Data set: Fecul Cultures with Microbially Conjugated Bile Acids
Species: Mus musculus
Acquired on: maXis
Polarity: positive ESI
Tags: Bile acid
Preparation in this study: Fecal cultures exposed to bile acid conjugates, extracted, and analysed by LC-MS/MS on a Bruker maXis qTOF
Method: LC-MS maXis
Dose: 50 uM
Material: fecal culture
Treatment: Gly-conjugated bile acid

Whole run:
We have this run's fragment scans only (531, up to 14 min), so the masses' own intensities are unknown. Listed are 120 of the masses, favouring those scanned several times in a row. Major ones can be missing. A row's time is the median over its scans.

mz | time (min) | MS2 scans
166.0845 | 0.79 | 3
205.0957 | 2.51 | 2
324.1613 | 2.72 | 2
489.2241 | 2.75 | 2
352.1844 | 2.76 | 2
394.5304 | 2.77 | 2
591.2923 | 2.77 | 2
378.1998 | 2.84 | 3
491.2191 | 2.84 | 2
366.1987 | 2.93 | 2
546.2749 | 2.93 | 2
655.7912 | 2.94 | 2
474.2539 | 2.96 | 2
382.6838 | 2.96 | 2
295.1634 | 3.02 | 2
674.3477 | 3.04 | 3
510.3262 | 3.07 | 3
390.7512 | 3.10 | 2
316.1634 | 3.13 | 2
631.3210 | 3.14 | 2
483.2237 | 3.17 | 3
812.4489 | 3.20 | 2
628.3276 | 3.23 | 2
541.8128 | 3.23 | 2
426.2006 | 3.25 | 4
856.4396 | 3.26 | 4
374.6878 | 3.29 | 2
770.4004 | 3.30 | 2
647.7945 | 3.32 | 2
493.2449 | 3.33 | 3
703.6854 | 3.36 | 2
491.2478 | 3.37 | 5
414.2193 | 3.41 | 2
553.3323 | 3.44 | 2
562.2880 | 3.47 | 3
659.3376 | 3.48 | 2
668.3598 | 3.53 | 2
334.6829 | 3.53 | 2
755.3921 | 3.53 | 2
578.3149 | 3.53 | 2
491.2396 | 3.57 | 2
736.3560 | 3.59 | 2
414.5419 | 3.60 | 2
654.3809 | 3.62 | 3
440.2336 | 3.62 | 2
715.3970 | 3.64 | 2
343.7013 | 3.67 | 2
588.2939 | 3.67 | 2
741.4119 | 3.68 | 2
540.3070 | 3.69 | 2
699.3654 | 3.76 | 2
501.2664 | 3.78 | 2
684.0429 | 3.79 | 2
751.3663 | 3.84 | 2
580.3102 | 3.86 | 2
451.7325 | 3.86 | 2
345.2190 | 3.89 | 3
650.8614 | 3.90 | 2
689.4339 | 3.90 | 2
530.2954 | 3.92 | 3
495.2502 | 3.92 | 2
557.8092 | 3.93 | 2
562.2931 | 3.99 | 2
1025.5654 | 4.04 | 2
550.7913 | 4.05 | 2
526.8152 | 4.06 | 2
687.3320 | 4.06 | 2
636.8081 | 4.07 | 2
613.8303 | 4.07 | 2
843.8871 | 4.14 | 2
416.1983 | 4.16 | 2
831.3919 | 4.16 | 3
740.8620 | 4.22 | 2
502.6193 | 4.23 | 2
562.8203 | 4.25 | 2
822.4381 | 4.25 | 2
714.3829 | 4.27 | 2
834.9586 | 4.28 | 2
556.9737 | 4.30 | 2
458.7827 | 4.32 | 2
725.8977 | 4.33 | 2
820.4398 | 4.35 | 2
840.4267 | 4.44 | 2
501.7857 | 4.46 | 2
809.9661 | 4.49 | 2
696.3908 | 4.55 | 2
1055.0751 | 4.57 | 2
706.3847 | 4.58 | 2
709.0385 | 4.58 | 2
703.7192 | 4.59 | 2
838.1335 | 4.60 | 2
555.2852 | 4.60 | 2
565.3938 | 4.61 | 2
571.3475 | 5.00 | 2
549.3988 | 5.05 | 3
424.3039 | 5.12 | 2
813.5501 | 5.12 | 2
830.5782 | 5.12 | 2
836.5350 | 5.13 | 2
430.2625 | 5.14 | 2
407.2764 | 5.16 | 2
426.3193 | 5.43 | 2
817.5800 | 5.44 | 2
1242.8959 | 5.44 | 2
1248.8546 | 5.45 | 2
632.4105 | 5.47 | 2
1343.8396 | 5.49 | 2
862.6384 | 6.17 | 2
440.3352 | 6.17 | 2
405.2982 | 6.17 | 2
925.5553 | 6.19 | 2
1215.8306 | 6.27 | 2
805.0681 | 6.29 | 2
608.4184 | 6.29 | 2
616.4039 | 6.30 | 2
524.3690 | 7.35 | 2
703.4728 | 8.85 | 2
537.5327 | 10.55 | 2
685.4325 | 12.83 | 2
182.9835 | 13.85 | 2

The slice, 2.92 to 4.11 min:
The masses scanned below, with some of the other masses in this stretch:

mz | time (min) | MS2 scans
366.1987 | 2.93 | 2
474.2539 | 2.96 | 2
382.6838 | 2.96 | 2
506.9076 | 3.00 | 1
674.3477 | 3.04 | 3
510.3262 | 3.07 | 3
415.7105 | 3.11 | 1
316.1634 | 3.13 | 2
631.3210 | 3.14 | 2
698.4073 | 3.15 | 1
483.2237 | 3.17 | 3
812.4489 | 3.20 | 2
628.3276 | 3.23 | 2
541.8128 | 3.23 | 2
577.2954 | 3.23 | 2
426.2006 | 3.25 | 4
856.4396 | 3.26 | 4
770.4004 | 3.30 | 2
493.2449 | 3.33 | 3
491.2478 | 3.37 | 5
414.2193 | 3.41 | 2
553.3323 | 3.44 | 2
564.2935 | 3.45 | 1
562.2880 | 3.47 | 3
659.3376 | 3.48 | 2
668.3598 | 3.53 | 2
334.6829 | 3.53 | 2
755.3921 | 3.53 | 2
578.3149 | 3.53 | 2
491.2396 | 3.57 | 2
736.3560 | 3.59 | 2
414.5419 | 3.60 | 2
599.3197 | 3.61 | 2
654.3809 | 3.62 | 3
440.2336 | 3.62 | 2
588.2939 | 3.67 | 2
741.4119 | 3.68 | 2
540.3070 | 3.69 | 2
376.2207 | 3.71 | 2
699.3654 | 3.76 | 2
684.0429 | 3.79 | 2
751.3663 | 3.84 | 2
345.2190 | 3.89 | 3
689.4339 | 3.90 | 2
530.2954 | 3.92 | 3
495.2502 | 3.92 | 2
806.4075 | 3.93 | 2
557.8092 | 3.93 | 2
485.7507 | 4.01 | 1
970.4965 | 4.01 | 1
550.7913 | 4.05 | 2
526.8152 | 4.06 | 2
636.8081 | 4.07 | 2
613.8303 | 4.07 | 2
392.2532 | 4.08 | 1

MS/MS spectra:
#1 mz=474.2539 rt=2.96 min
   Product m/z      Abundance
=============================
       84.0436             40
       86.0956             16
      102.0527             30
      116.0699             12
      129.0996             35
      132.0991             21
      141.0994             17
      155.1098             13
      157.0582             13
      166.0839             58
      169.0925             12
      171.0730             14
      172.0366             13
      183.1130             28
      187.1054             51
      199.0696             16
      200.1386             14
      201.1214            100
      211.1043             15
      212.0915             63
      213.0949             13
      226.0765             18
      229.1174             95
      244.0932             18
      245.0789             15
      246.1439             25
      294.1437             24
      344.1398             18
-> Ion formula C20H36N5O8+; adduct and structure open. Confidence 0.92.
Peak formulas, by exact mass: 84.0436 = C4H6NO+ | 86.0956 = C5H12N+ | 116.0699 = C5H10NO2+ | 157.0582 = C6H9N2O3+ | 166.0839 = C9H12NO2+ | 172.0366 = C10H6NO2+ | 187.1054 = C8H15N2O3+ | 199.0696 = C8H11N2O4+ | 200.1386 = C9H18N3O2+ | 201.1214 = C9H17N2O3+ | 229.1174 = C10H17N2O4+ | 344.1398 = C14H22N3O7+

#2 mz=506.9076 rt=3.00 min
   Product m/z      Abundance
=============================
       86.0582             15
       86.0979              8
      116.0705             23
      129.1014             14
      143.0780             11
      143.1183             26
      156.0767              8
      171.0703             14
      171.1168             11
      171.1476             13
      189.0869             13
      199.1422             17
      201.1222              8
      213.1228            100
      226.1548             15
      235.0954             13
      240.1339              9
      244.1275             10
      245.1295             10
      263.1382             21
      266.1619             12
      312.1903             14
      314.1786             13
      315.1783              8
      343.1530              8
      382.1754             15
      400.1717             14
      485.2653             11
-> By mass alone: 116.0705 C5H10NO2+, 86.0582 C4H8NO+.

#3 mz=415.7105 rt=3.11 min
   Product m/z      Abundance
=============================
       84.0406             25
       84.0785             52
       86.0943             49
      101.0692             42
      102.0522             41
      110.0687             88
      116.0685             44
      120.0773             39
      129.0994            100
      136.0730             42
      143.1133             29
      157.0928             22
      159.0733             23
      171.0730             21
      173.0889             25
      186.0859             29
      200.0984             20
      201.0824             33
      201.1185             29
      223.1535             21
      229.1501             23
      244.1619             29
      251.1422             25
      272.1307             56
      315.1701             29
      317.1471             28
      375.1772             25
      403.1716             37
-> By mass alone: 116.0685 C5H10NO2+, 101.0692 C4H9N2O+, 86.0943 C5H12N+, 84.0785 C5H10N+. Commonly read as 86.0943 (leucine or isoleucine immonium), 84.0785 (lysine or pipecolate immonium), though other structures fit.

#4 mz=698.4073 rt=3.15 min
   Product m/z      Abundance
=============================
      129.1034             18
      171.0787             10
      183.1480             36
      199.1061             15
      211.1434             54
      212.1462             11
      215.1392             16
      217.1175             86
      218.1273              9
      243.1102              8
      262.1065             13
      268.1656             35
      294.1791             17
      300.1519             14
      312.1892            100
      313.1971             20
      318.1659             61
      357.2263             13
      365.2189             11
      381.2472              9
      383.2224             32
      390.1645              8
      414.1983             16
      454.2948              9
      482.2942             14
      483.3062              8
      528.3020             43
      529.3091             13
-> C32H56N7O10+; most likely C32H55N7O10 as [M+H]+. No structure assigned. Confidence 0.95.
Peak formulas, by exact mass: 171.0787 = C12H11O+ | 183.1480 = C10H19N2O+ | 199.1061 = C9H15N2O3+ | 211.1434 = C11H19N2O2+ | 218.1273 = C12H16N3O+ | 243.1102 = C14H15N2O2+ | 294.1791 = C15H24N3O3+ | 365.2189 = C23H29N2O2+ | 390.1645 = C19H24N3O6+

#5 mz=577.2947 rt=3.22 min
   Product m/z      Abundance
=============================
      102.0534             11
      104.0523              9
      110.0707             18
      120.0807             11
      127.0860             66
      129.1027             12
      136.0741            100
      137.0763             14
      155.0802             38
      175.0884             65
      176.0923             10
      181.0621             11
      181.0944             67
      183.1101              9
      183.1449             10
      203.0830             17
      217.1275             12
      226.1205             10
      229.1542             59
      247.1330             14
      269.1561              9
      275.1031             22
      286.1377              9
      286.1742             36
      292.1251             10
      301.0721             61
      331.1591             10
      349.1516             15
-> C27H41N6O8+; most likely C27H40N6O8 as [M+H]+. No structure assigned. Confidence 0.93. Likely class: Polypeptides.
Peak formulas, by exact mass: 102.0534 = C4H8NO2+ | 110.0707 = C5H8N3+ | 120.0807 = C8H10N+ | 127.0860 = C6H11N2O+ | 136.0741 = C8H10NO+ | 155.0802 = C7H11N2O2+ | 181.0621 = C13H9O+ | 181.0944 = C9H13N2O2+ | 183.1101 = C9H15N2O2+ | 203.0830 = C16H11+ | 217.1275 = C8H17N4O3+ | 226.1205 = C15H16NO+ | 229.1542 = C11H21N2O3+ | 286.1377 = C12H20N3O5+ | 286.1742 = C13H24N3O4+

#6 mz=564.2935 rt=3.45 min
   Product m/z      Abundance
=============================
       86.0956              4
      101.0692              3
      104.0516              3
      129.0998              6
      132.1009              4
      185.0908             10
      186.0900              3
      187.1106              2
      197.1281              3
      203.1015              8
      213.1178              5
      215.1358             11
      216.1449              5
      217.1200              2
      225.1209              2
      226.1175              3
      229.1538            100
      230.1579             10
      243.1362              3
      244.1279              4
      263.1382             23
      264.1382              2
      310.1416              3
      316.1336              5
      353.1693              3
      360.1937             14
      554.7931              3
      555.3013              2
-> C24H44N5O8S+; most likely C24H43N5O8S as [M+H]+. No structure assigned. What was isolated is the M+2 isotope of that ion. Confidence 0.70.

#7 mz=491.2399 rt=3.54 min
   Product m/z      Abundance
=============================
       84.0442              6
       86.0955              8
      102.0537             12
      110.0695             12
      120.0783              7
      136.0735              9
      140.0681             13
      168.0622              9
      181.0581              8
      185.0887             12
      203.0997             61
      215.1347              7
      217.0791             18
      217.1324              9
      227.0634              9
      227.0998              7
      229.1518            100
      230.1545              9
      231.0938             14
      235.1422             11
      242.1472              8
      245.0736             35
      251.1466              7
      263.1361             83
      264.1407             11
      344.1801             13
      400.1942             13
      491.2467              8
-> By mass alone: 102.0537 C4H8NO2+, 86.0955 C5H12N+, 84.0442 C4H6NO+.

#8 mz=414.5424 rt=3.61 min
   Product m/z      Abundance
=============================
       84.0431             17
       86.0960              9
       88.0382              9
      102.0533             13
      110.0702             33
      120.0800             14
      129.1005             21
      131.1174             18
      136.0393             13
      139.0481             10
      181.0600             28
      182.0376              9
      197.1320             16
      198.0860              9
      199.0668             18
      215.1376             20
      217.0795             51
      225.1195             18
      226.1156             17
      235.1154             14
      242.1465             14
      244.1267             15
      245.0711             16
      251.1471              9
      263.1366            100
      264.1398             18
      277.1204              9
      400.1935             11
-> By mass alone: 120.0800 C8H10N+, 102.0533 C4H8NO2+, 88.0382 C3H6NO2+, 86.0960 C5H12N+.

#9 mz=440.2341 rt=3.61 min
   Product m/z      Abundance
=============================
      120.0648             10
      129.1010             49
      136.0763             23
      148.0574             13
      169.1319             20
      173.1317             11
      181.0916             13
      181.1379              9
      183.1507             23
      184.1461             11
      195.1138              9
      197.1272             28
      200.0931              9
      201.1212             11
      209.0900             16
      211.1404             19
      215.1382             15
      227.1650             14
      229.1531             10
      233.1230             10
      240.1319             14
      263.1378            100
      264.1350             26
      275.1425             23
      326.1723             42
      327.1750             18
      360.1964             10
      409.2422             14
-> By mass alone: 173.1317 C13H17+.

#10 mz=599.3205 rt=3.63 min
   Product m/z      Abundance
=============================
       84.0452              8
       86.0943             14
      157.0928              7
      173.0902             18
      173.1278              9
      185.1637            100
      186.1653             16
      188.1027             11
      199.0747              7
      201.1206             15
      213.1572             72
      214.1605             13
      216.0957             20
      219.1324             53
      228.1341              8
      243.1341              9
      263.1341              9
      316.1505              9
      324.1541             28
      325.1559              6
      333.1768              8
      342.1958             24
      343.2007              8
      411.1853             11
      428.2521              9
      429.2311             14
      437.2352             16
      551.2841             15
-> By mass alone: 86.0943 C5H12N+.

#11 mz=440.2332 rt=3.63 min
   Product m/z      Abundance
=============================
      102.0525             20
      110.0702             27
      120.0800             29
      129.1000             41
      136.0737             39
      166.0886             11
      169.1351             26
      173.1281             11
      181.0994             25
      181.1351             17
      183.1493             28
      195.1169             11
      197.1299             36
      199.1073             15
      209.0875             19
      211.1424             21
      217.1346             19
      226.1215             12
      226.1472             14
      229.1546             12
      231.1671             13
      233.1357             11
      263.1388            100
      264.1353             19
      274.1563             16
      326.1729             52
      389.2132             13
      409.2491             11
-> By mass alone: 120.0800 C8H10N+, 102.0525 C4H8NO2+. Commonly read as 120.0800 (phenylalanine immonium), though other structures fit.

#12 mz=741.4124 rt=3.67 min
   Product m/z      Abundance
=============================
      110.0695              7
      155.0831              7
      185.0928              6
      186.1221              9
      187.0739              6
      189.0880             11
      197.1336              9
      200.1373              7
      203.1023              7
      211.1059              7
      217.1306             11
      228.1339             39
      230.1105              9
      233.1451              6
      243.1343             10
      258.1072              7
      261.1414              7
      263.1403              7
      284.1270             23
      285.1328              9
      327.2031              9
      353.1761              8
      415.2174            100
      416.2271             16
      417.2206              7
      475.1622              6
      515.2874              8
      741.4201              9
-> Unassigned.

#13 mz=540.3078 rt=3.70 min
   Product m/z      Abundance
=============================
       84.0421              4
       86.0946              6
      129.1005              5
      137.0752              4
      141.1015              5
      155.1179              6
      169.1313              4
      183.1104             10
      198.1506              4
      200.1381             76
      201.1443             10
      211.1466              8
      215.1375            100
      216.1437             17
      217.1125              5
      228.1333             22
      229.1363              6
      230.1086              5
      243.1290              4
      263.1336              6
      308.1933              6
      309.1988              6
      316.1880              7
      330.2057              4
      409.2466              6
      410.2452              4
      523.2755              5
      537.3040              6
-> By mass alone: 155.1179 C8H15N2O+, 86.0946 C5H12N+.

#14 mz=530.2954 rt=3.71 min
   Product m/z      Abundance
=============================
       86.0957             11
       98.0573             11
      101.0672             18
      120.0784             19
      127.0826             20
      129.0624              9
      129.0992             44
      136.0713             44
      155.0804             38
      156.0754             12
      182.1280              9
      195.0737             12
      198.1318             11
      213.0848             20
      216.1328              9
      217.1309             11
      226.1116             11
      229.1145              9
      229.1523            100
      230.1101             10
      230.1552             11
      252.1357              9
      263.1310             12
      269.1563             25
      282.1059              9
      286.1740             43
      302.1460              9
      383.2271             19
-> [M+H]+ of C27H39N5O6; a weak lead is CCC(C)C(NC(=O)C1CCCN1C(=O)CNC(=O)C1CCCN1C(=O)C(N)Cc1ccccc1)C(=O)O or something close to it. A better scan would help confirm this. Confidence 0.51.
Peak formulas, by exact mass: 86.0957 = C5H12N+ | 120.0784 = C8H10N+ | 136.0713 = C3H10N3O3+ | 155.0804 = C7H11N2O2+ | 156.0754 = C6H10N3O2+ | 182.1280 = C9H16N3O+ | 195.0737 = C9H11N2O3+ | 198.1318 = C8H16N5O+ | 213.0848 = C9H13N2O4+ | 216.1328 = C9H18N3O3+ | 217.1309 = C13H17N2O+ | 226.1116 = C5H16N5O5+ | 229.1523 = C11H21N2O3+ | 230.1101 = C9H16N3O4+ | 252.1357 = C17H18NO+ | 263.1310 = C9H19N4O5+ | 282.1059 = C12H16N3O5+ | 286.1740 = C13H24N3O4+
Possible structures for C27H39N5O6 [M+H]+ (probability): CCC(C)C(NC(=O)C1CCCN1C(=O)CNC(=O)C1CCCN1C(=O)C(N)Cc1ccccc1)C(=O)O, p=0.29 | CC(C)CC(NC(=O)C1CCCN1C(=O)CNC(=O)C1CCCN1C(=O)C(N)Cc1ccccc1)C(=O)O (in silico), p=0.07 | CCC(C)C(NC(=O)C1CCCN1C(=O)C(Cc1ccccc1)NC(=O)C1CCCN1C(=O)CN)C(=O)O, p=0.03 | other, p=0.61

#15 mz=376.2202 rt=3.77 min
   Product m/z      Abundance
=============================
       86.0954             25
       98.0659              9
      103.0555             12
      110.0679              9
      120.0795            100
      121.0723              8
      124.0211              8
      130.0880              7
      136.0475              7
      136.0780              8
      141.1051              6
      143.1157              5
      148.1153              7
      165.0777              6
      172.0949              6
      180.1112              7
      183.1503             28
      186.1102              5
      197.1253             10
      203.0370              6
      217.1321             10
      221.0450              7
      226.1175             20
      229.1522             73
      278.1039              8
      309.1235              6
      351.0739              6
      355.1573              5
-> C20H30N3O4+; most likely C20H29N3O4 as [M+H]+. No structure assigned. Confidence 0.78.
Peak formulas, by exact mass: 86.0954 = C5H12N+ | 120.0795 = C8H10N+ | 143.1157 = C7H15N2O+ | 172.0949 = C8H14NO3+ | 180.1112 = C9H14N3O+ | 186.1102 = C9H16NO3+ | 197.1253 = C10H17N2O2+ | 217.1321 = C13H17N2O+ | 226.1175 = C10H16N3O3+ | 229.1522 = C11H21N2O3+
Possible structures for C20H29N3O4 [M+H]+ (probability): Phe-Pro-Ile, CCC(C)C(NC(=O)C1CCCN1C(=O)C(N)Cc1ccccc1)C(=O)O, p=0.15 | CC(C)C(NC(=O)C1CCN(C(=O)C(N)Cc2ccccc2)CC1)C(=O)O, p=0.13 | other, p=0.72

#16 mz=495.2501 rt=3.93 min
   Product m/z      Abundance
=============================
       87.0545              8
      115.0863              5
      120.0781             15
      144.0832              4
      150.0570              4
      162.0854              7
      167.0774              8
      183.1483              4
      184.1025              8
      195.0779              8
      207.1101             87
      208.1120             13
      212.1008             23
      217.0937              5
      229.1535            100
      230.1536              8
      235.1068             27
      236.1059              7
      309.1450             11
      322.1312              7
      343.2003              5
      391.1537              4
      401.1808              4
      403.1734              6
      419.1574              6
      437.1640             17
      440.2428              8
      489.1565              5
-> By mass alone: 115.0863 C5H11N2O+, 87.0545 C3H7N2O+.

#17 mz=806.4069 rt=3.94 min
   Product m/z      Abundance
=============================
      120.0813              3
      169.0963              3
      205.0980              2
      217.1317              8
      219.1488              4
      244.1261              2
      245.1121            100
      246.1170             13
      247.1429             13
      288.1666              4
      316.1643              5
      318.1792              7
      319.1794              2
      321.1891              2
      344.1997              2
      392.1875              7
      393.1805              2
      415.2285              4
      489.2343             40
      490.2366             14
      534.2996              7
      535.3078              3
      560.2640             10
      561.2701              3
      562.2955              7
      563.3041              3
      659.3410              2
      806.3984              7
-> [M+H]+ of C41H55N7O10; a weak lead is CC(NC(=O)C(NC(=O)C(N)Cc1ccccc1)C(C)C)C(=O)N1CCCC1C(=O)NC(Cc1ccccc1)C(=O)N1CCCC1C(=O)NC(CCC(=O)O)C(=O)O or something close to it. Confidence 0.59.
Peak formulas, by exact mass: 217.1317 = C13H17N2O+ | 219.1488 = C13H19N2O+ | 247.1429 = C14H19N2O2+ | 806.3984 = C41H56N7O10+ precursor

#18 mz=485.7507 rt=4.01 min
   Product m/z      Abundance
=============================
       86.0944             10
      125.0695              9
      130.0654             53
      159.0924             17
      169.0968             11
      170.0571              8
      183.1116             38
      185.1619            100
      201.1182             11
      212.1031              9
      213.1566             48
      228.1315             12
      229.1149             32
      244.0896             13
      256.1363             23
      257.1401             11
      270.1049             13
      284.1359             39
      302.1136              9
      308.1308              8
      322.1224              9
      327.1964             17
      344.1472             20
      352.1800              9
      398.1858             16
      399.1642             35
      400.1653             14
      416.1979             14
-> By mass alone: 86.0944 C5H12N+.

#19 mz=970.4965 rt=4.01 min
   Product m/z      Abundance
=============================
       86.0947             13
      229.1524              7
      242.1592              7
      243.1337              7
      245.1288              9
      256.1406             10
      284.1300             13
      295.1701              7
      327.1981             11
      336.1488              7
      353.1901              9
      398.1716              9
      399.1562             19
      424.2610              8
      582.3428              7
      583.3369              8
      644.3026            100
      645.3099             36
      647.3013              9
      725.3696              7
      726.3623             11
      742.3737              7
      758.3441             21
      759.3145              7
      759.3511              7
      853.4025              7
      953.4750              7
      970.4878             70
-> Best ion formula, uncertain: C45H68N11O13+. This spectrum alone may not be enough to confirm it. Confidence 0.60.
Peak formulas, by exact mass: 86.0947 = C5H12N+ | 229.1524 = C11H21N2O3+ | 242.1592 = C10H20N5O2+ | 759.3145 = C35H47N6O13+ | 853.4025 = C41H57N8O12+ | 970.4878 = C45H68N11O13+ precursor

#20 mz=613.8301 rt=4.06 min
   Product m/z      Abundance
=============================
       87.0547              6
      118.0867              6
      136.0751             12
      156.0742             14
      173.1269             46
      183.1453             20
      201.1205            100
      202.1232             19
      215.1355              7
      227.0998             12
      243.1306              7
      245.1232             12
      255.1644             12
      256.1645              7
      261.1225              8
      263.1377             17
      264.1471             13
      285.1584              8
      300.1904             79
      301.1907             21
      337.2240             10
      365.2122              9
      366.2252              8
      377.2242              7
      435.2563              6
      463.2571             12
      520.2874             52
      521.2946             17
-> By mass alone: 118.0867 C5H12NO2+, 87.0547 C3H7N2O+.

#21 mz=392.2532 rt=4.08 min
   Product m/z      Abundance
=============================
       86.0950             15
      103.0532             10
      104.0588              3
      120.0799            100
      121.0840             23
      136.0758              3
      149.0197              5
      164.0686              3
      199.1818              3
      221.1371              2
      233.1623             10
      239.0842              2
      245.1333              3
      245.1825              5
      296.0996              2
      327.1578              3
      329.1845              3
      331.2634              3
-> [M+H]+ of C21H33N3O4; a weak lead is Phe-Ile-Leu, CCC(C)C(NC(=O)C(N)Cc1ccccc1)C(=O)NC(CC(C)C)C(=O)O or something close to it. Confidence 0.52.
Peak formulas, by exact mass: 86.0950 = C5H12N+ | 103.0532 = C8H7+ | 120.0799 = C8H10N+ | 233.1623 = C14H21N2O+ | 245.1825 = C12H25N2O3+

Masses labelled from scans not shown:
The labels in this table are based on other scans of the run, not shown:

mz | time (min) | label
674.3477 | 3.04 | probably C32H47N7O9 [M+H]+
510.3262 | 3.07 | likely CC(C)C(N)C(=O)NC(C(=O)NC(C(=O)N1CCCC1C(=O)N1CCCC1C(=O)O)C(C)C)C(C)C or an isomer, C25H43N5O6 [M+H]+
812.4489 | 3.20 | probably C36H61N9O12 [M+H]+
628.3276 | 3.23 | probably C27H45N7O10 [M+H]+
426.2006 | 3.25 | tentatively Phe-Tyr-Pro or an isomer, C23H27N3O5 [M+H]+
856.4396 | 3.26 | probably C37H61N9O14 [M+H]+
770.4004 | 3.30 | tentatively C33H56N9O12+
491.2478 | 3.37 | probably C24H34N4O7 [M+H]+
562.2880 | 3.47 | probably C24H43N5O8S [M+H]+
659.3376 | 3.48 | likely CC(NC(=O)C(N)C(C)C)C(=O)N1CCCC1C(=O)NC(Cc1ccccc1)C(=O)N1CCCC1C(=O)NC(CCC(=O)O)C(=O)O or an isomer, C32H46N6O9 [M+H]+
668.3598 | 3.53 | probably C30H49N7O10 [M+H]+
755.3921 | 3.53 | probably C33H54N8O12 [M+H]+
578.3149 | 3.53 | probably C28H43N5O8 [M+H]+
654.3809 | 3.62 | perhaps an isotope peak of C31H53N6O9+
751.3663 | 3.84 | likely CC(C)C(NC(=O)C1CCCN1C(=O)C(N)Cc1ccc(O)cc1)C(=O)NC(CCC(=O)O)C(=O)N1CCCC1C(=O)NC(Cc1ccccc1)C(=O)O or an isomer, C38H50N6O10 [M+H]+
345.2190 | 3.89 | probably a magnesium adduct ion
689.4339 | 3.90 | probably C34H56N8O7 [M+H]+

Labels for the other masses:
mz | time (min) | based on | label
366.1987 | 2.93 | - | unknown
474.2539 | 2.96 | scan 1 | C20H36N5O8+
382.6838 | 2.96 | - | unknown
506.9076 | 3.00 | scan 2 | unknown
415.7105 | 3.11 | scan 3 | unknown
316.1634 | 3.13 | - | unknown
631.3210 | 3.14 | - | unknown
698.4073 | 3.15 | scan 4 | probably C32H55N7O10 [M+H]+
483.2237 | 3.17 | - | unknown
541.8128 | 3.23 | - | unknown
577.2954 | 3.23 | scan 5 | probably C27H40N6O8 [M+H]+
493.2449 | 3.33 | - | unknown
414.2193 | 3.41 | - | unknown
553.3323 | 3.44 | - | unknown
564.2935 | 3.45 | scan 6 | perhaps an isotope peak of C24H44N5O8S+
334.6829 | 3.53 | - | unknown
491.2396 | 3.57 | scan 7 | unknown
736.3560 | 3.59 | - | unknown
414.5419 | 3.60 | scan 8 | unknown
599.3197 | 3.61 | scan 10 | unknown
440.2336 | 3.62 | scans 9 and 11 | unknown
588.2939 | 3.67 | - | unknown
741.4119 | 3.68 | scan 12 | unknown
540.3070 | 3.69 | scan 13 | unknown
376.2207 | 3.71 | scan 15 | probably C20H29N3O4 [M+H]+
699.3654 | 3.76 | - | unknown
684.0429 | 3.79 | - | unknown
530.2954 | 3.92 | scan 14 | tentatively CCC(C)C(NC(=O)C1CCCN1C(=O)CNC(=O)C1CCCN1C(=O)C(N)Cc1ccccc1)C(=O)O or an isomer, C27H39N5O6 [M+H]+
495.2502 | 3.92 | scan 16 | unknown
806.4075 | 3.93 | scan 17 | tentatively CC(NC(=O)C(NC(=O)C(N)Cc1ccccc1)C(C)C)C(=O)N1CCCC1C(=O)NC(Cc1ccccc1)C(=O)N1CCCC1C(=O)NC(CCC(=O)O)C(=O)O or an isomer, C41H55N7O10 [M+H]+
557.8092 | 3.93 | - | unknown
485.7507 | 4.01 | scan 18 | unknown
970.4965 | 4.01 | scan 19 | tentatively C45H68N11O13+
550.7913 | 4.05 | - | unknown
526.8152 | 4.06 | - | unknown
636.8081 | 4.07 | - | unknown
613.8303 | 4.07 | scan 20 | unknown
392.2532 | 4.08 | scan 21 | tentatively Phe-Ile-Leu or an isomer, C21H33N3O4 [M+H]+